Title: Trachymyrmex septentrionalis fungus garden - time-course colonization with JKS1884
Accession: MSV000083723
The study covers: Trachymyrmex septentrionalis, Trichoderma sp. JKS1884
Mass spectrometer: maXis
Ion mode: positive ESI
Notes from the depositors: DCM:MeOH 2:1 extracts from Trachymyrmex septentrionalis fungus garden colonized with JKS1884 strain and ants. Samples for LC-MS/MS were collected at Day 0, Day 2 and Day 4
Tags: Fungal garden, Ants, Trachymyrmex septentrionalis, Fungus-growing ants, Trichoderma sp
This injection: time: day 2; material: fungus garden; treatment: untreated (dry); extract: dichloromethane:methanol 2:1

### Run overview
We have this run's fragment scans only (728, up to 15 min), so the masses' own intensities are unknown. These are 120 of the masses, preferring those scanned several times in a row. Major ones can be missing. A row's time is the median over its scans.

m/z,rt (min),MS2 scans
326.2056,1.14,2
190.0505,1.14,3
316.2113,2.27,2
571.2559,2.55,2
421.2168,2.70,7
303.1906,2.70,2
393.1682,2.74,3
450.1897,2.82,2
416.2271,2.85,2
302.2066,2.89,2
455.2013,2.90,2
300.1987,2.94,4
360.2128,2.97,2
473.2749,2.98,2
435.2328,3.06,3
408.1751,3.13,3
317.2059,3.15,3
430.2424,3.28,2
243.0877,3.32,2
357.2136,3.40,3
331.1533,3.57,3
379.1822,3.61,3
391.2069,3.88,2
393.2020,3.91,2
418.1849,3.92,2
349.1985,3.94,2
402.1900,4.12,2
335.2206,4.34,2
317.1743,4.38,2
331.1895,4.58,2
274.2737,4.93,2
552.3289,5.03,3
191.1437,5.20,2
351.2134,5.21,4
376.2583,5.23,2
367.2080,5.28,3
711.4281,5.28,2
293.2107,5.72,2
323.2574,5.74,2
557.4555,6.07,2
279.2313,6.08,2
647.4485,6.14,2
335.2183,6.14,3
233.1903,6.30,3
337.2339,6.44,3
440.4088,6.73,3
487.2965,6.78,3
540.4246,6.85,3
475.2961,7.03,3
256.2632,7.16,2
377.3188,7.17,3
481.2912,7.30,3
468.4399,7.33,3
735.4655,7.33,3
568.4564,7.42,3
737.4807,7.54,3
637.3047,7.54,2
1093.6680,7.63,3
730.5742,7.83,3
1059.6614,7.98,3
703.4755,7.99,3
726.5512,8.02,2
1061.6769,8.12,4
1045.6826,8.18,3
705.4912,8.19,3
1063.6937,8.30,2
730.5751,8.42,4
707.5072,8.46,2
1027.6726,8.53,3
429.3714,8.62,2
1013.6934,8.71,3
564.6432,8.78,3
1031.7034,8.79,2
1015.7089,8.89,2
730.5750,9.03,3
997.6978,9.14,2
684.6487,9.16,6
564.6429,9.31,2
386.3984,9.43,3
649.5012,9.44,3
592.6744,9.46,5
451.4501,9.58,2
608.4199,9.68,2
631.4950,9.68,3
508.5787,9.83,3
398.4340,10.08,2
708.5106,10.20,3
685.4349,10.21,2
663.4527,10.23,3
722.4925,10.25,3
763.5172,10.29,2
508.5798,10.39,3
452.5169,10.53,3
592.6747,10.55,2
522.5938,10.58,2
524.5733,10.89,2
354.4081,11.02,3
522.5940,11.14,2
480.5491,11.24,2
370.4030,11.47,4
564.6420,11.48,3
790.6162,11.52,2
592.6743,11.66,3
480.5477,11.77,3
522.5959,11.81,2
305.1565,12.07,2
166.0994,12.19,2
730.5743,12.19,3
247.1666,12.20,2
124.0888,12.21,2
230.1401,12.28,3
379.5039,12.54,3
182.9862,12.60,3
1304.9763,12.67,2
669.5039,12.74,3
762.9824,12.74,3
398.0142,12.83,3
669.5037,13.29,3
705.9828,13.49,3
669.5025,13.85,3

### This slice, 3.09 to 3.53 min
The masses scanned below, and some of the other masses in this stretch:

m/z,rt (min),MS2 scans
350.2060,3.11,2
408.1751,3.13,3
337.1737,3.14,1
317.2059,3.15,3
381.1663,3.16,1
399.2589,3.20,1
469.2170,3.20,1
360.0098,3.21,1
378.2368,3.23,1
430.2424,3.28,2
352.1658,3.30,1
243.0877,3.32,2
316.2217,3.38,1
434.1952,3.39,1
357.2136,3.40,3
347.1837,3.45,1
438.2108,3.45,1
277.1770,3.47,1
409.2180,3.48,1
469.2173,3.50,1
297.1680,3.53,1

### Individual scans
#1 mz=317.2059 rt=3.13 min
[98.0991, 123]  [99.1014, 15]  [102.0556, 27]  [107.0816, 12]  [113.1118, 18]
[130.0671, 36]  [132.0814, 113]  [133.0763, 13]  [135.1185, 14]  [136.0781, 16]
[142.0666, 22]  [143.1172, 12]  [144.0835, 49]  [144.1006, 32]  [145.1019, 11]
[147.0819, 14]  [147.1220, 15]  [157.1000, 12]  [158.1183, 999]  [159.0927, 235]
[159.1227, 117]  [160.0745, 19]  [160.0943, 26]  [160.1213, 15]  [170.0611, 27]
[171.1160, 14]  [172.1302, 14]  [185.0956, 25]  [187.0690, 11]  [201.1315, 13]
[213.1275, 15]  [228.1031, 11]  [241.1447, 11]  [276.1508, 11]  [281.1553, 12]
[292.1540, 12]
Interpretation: Ion C15H29N2O5+, likely [M+H]+ of C15H28N2O5; structure open. Estimated probability 0.83. Class: Carboxylic acids and derivatives.
Peak formulas, by exact mass:
159.0927 = C10H11N2+
158.1183 = C8H16NO2+
132.0814 = C9H10N+

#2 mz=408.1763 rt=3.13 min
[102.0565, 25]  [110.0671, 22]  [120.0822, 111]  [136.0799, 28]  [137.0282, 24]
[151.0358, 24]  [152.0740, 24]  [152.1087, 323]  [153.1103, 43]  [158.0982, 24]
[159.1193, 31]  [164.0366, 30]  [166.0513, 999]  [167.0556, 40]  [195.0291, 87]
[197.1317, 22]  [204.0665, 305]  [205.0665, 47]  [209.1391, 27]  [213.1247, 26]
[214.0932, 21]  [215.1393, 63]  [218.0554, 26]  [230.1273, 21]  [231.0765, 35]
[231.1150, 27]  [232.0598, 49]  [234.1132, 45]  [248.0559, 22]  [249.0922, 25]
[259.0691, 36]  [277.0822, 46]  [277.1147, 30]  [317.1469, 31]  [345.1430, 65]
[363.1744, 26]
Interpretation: Tentative composition C19H26N3O7+. Estimated probability 0.60.
Peak formulas, by exact mass:
277.0822 = C13H13N2O5+
234.1132 = C13H16NO3+
215.1393 = C10H19N2O3+
205.0665 = C15H9O+
204.0665 = C11H10NO3+
195.0291 = C9H7O5+
166.0513 = C8H8NO3+
152.1087 = C9H14NO+
120.0822 = C8H10N+

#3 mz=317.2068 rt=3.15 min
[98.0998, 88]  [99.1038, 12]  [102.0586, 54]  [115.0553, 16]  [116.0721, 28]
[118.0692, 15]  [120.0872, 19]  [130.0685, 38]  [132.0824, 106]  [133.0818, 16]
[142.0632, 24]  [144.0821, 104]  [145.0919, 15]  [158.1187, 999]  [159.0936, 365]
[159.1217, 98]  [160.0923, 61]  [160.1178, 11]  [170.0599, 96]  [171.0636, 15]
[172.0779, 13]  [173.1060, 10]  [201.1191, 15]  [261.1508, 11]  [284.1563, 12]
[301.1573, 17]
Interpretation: Ion C15H29N2O5+, likely [M+H]+ of C15H28N2O5; structure open. Estimated probability 0.85. Class: Carboxylic acids and derivatives.
Peak formulas, by exact mass:
170.0599 = C11H8NO+
158.1187 = C8H16NO2+
144.0821 = C10H10N+
132.0824 = C9H10N+

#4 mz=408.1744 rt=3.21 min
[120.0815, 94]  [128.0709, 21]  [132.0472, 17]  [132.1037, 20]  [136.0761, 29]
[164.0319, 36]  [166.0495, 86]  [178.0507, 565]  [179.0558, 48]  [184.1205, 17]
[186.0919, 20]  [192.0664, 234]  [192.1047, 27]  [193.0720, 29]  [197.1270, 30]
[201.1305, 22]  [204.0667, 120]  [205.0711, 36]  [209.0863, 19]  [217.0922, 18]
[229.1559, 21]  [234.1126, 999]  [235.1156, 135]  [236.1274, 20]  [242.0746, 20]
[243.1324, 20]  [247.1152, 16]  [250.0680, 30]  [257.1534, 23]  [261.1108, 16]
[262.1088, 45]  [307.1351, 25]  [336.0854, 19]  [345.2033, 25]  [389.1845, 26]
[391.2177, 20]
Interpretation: Ion C19H26N3O7+, likely [M+H]+ of C19H25N3O7; structure open. Estimated probability 0.81. Class: Carboxylic acids and derivatives.
Possible structures for C19H25N3O7 [M+H]+ (probability):
12% CC(C)CC(C(=O)NC(CCC(N)=O)C(=O)O)N1Cc2c(O)cc(O)cc2C1=O (in silico)
3% CCC(C)C(C(=O)NC(CCC(N)=O)C(=O)O)N1Cc2c(O)cc(O)cc2C1=O (in silico)
85% not listed
Peak formulas, by exact mass:
262.1088 = C14H16NO4+
234.1126 = C13H16NO3+
204.0667 = C11H10NO3+
192.0664 = C10H10NO3+
178.0507 = C9H8NO3+
120.0815 = C8H10N+

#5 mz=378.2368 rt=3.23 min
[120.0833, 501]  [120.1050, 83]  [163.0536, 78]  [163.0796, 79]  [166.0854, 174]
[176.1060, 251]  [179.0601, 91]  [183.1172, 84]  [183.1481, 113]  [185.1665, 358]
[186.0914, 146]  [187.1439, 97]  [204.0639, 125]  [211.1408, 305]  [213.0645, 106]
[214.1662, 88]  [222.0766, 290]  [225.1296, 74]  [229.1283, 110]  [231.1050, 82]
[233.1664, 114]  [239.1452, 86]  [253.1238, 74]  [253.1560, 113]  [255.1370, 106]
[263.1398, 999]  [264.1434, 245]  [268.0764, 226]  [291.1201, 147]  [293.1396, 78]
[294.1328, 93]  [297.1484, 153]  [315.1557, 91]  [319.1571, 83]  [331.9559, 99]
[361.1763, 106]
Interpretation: Ion C20H32N3O4+, likely [M+H]+ of C20H31N3O4; structure open. This scan alone may not settle the call. Estimated probability 0.75.
Possible structures for C20H31N3O4 [M+H]+ (probability):
6% Val-Ile-Phe, CCC(C)C(NC(=O)C(N)C(C)C)C(=O)NC(Cc1ccccc1)C(=O)O
4% Val-Leu-Phe, CC(C)CC(NC(=O)C(N)C(C)C)C(=O)NC(Cc1ccccc1)C(=O)O
3% Ile-Val-Phe, CCC(C)C(N)C(=O)NC(C(=O)NC(Cc1ccccc1)C(=O)O)C(C)C
3% Leu-Val-Phe, CC(C)CC(N)C(=O)NC(C(=O)NC(Cc1ccccc1)C(=O)O)C(C)C
84% not listed
Peak formulas, by exact mass:
263.1398 = C14H19N2O3+
255.1370 = C12H19N2O4+
253.1560 = C13H21N2O3+
253.1238 = C17H17O2+
239.1452 = C17H19O+
233.1664 = C14H21N2O+
222.0766 = C11H12NO4+
187.1439 = C9H19N2O2+
186.0914 = C12H12NO+
185.1665 = C10H21N2O+
183.1172 = C14H15+
179.0601 = C12H7N2+

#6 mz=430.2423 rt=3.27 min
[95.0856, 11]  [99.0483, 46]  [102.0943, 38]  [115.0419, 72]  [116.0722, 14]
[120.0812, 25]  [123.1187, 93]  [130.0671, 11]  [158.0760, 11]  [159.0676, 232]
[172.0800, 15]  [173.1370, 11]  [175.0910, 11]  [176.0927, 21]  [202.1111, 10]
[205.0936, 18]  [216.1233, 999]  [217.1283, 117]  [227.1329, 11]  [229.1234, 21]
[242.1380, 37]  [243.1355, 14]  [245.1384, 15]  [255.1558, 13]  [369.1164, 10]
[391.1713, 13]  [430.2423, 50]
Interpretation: [M+H]+ of C21H35NO8, probably COC(=O)CCC(=O)OCCN1C(C)(C)CC(OC(=O)CCC(=O)OC)CC1(C)C. Estimated probability 0.77. Class: Carboxylic acids and derivatives.
Possible structures for C21H35NO8 [M+H]+ (probability):
77% COC(=O)CCC(=O)OCCN1C(C)(C)CC(OC(=O)CCC(=O)OC)CC1(C)C
23% not listed
Peak formulas, by exact mass:
430.2423 = C21H36NO8+ precursor
216.1233 = C10H18NO4+
159.0676 = C10H9NO+•

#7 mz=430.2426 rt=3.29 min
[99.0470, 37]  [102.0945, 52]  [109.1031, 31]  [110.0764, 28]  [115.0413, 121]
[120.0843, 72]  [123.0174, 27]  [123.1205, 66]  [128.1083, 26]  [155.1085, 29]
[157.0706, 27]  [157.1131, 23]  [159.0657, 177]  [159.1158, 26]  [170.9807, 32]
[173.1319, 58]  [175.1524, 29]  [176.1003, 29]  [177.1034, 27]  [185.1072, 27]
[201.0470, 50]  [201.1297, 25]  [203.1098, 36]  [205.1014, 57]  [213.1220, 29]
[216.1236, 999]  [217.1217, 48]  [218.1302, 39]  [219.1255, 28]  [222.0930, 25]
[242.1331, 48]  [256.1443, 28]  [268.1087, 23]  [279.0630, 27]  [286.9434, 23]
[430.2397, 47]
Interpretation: [M+H]+ of C21H35NO8, probably COC(=O)CCC(=O)OCCN1C(C)(C)CC(OC(=O)CCC(=O)OC)CC1(C)C. This scan alone may not settle the call. Estimated probability 0.73.
Possible structures for C21H35NO8 [M+H]+ (probability):
73% COC(=O)CCC(=O)OCCN1C(C)(C)CC(OC(=O)CCC(=O)OC)CC1(C)C
27% not listed
Peak formulas, by exact mass:
216.1236 = C10H18NO4+
205.1014 = C16H13+
159.0657 = C7H11O4+ from *CCOC(=O)CCC(=O)OC
115.0413 = C8H5N+•

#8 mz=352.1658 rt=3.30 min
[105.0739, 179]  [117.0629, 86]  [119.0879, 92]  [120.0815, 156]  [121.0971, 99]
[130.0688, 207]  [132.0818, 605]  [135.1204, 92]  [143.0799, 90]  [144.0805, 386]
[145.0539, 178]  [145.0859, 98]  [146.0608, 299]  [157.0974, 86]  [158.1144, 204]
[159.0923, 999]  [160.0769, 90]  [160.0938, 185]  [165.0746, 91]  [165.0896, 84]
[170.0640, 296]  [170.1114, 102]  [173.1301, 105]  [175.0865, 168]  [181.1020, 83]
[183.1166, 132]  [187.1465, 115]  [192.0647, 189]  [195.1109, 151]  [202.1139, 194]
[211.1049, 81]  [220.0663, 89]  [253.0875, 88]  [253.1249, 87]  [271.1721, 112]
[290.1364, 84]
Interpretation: Likely Trp-Phe, NC(Cc1c[nH]c2ccccc12)C(=O)NC(Cc1ccccc1)C(=O)O or a close isomer (C20H21N3O3, [M+H]+). Estimated probability 0.75.
Possible structures for C20H21N3O3 [M+H]+ (probability):
31% Trp-Phe, NC(Cc1c[nH]c2ccccc12)C(=O)NC(Cc1ccccc1)C(=O)O
69% not listed
Peak formulas, by exact mass:
253.1249 = C17H17O2+ (loss of C3H5N3O)
253.0875 = C16H13O3+ (loss of C4H9N3)
183.1166 = C14H15+
181.1020 = C14H13+
175.0865 = C10H11N2O+
160.0769 = C10H10NO+
159.0923 = C10H11N2+
157.0974 = C7H13N2O2+
146.0608 = C9H8NO+
145.0539 = C9H7NO+•
144.0805 = C10H10N+
132.0818 = C9H10N+
121.0971 = C4H13N2O2+
120.0815 = C8H10N+

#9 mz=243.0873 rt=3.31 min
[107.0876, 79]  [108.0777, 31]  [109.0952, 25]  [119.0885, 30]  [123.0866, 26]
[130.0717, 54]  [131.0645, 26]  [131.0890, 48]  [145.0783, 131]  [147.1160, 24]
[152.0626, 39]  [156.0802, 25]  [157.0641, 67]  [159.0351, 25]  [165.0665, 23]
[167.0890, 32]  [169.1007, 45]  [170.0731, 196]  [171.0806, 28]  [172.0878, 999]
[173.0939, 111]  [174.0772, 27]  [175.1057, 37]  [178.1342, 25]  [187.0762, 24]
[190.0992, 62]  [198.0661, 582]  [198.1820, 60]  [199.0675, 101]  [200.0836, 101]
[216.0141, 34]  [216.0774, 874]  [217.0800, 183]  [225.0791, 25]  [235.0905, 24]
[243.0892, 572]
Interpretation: [M+H]+ of C12H10N4O2, probably lumichrome, Cc1cc2nc3[nH]c(=O)[nH]c(=O)c3nc2cc1C. Estimated probability 0.86. Class: Pteridines and derivatives.
Possible structures for C12H10N4O2 [M+H]+ (probability):
86% lumichrome, Cc1cc2nc3[nH]c(=O)[nH]c(=O)c3nc2cc1C
14% not listed
Peak formulas, by exact mass:
243.0892 = C12H11N4O2+ precursor
216.0774 = C11H10N3O2+ (loss of HCN)
200.0836 = C11H10N3O+ (loss of HNCO)
198.0661 = C11H8N3O+ (loss of CH3NO)
172.0878 = C10H10N3+ (loss of C2HNO2)
170.0731 = C10H8N3+ (loss of C2H3NO2)

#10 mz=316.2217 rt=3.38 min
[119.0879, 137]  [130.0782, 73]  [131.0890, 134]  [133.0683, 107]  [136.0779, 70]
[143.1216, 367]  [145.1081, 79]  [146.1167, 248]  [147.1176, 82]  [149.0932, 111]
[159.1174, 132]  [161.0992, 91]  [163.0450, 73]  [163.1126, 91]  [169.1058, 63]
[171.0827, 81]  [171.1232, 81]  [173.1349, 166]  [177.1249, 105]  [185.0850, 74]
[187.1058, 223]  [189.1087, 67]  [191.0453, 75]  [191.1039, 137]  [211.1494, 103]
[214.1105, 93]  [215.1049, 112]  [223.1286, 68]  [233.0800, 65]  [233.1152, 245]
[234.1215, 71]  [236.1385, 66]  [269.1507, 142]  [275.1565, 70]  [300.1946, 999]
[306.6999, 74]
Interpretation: No annotation.

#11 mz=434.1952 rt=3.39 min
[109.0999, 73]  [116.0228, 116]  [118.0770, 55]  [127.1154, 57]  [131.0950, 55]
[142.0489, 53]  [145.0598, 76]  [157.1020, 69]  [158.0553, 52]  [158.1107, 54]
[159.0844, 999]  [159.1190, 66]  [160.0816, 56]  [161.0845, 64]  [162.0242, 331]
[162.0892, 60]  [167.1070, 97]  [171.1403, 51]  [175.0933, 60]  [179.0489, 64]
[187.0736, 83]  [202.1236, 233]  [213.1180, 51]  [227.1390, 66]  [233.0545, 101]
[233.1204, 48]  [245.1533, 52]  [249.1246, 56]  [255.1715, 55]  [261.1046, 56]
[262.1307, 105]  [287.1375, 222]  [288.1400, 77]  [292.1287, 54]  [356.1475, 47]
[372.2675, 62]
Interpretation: Ion C18H32N3O7S+, likely [M+H]+ of C18H31N3O7S; structure open. This scan alone may not settle the call. Estimated probability 0.91.
Possible structures for C18H31N3O7S [M+H]+ (probability):
18% CCCCCC(=O)CCSCC(NC(=O)CCC(N)C(=O)O)C(=O)NCC(=O)O (in silico)
82% not listed
Peak formulas, by exact mass:
356.1475 = C15H22N3O7+
287.1375 = C13H21NO6+•
262.1307 = C11H20NO6+
255.1715 = C13H23N2O3+
249.1246 = C13H17N2O3+
245.1533 = C16H21O2+
233.0545 = C8H11NO7+•
227.1390 = C11H19N2O3+
202.1236 = C13H16NO+
187.0736 = C7H11N2O4+
167.1070 = C10H15O2+
159.0844 = C8H15OS+
157.1020 = C12H13+

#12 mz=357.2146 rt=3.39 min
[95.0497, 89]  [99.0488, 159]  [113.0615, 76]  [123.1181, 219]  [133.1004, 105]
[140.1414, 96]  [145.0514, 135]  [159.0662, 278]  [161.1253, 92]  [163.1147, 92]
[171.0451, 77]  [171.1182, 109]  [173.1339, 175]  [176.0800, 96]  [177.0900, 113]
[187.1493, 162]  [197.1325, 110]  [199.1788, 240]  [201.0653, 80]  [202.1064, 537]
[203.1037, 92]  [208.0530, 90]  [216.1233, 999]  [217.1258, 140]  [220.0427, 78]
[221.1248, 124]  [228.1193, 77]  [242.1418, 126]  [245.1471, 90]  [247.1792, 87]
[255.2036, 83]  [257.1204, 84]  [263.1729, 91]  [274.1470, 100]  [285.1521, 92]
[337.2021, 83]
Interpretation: Low-mass fragments fit 173.1339 C13H17+, 171.1182 C13H15+, 123.1181 C9H15+.

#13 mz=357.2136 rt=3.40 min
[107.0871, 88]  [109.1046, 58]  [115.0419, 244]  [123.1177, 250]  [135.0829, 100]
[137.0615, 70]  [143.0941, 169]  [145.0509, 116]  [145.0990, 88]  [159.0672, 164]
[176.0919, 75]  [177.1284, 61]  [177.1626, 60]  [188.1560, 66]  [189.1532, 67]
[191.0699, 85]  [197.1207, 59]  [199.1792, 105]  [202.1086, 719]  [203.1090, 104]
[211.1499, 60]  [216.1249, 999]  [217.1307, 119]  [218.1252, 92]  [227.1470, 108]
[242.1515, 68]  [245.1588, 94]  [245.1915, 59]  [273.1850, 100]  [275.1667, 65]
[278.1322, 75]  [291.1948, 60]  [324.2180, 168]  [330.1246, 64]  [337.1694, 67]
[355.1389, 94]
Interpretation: Low-mass fragments fit 137.0615 C8H9O2+, 123.1177 C9H15+, 107.0871 C8H11+.

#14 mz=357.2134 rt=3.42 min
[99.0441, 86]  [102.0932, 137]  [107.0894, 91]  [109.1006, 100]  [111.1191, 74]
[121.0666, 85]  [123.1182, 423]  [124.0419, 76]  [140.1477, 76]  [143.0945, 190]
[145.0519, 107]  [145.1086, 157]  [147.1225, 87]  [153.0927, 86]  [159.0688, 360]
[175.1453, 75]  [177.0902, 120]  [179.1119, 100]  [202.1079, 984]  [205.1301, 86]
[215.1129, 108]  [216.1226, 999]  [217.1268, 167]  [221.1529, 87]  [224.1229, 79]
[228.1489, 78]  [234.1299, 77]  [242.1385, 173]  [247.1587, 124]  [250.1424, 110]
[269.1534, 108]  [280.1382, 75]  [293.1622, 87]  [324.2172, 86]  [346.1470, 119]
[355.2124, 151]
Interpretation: Low-mass fragments fit 153.0927 C9H13O2+, 145.1086 C5H13N4O+, 123.1182 C9H15+.

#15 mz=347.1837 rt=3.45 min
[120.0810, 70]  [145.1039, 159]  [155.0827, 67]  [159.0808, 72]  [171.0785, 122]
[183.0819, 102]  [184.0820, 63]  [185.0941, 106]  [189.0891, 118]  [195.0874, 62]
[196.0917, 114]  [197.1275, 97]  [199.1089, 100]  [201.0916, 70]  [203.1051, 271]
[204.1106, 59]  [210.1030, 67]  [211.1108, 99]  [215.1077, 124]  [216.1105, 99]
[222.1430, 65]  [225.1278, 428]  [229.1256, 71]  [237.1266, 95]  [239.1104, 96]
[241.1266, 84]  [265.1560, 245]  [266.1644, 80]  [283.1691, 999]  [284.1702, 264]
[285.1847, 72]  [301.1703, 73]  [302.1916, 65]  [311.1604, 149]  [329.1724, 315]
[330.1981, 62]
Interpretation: Ion formula C20H27O5+; adduct and structure open. This scan alone may not settle the call.

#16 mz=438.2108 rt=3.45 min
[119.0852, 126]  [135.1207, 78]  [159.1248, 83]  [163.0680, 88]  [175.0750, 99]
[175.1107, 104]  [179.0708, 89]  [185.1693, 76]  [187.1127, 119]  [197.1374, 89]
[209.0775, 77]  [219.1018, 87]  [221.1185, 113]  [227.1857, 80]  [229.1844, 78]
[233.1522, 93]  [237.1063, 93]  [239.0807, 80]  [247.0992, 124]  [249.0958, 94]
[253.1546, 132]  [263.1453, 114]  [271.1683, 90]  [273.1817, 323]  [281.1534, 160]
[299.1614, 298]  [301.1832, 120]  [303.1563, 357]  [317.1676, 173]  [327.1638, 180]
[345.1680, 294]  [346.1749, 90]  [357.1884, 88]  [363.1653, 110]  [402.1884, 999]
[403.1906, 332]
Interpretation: Tentative composition C22H32NO8+. This scan alone may not settle the call.

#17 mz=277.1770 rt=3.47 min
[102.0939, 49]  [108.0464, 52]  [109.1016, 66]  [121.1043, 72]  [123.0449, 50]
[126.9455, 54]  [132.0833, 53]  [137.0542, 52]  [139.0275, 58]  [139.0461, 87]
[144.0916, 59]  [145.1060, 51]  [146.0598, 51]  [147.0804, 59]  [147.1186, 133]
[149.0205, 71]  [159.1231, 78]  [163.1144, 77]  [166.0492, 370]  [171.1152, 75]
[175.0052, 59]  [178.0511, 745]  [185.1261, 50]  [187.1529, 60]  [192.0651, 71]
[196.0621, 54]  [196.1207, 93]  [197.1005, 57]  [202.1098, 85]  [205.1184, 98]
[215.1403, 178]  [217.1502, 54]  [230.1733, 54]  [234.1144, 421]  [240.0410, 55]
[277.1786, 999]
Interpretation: Tentative composition C15H26NaO3+. This scan alone may not settle the call. Some main peaks are unassigned, so the spectrum may be mixed.

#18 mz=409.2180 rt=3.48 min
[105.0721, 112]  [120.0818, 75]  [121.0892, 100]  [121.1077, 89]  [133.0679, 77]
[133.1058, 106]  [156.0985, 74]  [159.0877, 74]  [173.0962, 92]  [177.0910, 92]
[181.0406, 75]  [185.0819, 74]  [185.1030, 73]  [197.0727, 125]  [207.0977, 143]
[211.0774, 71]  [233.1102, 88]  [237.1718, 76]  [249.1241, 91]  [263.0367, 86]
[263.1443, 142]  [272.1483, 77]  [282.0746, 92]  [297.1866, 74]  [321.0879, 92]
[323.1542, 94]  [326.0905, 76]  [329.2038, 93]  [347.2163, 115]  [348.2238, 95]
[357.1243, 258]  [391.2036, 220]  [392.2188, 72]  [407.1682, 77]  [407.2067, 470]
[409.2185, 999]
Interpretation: Low-mass fragments fit 120.0818 C8H10N+. Commonly read as 120.0818 (phenylalanine immonium), though other structures fit.

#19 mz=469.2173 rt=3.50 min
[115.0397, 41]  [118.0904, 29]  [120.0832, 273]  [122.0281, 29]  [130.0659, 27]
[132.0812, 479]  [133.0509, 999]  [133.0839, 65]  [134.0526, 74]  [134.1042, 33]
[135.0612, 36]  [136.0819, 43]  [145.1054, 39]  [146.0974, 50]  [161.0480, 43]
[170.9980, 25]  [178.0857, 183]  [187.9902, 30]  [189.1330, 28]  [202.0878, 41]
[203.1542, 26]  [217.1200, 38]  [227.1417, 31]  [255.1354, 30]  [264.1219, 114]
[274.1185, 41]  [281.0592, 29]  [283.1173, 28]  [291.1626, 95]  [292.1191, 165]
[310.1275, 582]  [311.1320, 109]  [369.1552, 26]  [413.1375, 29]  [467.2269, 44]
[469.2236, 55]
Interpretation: Low-mass fragments fit 146.0974 C10H12N+, 132.0812 C9H10N+.

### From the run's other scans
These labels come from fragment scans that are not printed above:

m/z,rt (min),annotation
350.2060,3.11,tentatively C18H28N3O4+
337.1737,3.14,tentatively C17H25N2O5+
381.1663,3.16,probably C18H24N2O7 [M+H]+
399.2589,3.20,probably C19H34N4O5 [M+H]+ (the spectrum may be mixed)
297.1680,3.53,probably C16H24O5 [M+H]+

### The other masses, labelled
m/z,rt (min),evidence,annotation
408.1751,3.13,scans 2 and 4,probably C19H25N3O7 [M+H]+
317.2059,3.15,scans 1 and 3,probably C15H28N2O5 [M+H]+
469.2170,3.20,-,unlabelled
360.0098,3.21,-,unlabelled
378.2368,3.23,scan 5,probably C20H31N3O4 [M+H]+
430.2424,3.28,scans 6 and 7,"likely COC(=O)CCC(=O)OCCN1C(C)(C)CC(OC(=O)CCC(=O)OC)CC1(C)C, C21H35NO8 [M+H]+, usually a lab contaminant"
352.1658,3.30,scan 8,"likely Trp-Phe or an isomer, C20H21N3O3 [M+H]+"
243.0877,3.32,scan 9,"likely lumichrome, C12H10N4O2 [M+H]+"
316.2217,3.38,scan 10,unlabelled
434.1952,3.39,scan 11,probably C18H31N3O7S [M+H]+
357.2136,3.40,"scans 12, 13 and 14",unlabelled
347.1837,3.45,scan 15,probably C20H27O5+
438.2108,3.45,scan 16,tentatively C22H32NO8+
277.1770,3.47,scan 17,tentatively C15H26NaO3+ (the spectrum may be mixed)
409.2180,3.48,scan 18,unlabelled
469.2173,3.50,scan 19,unlabelled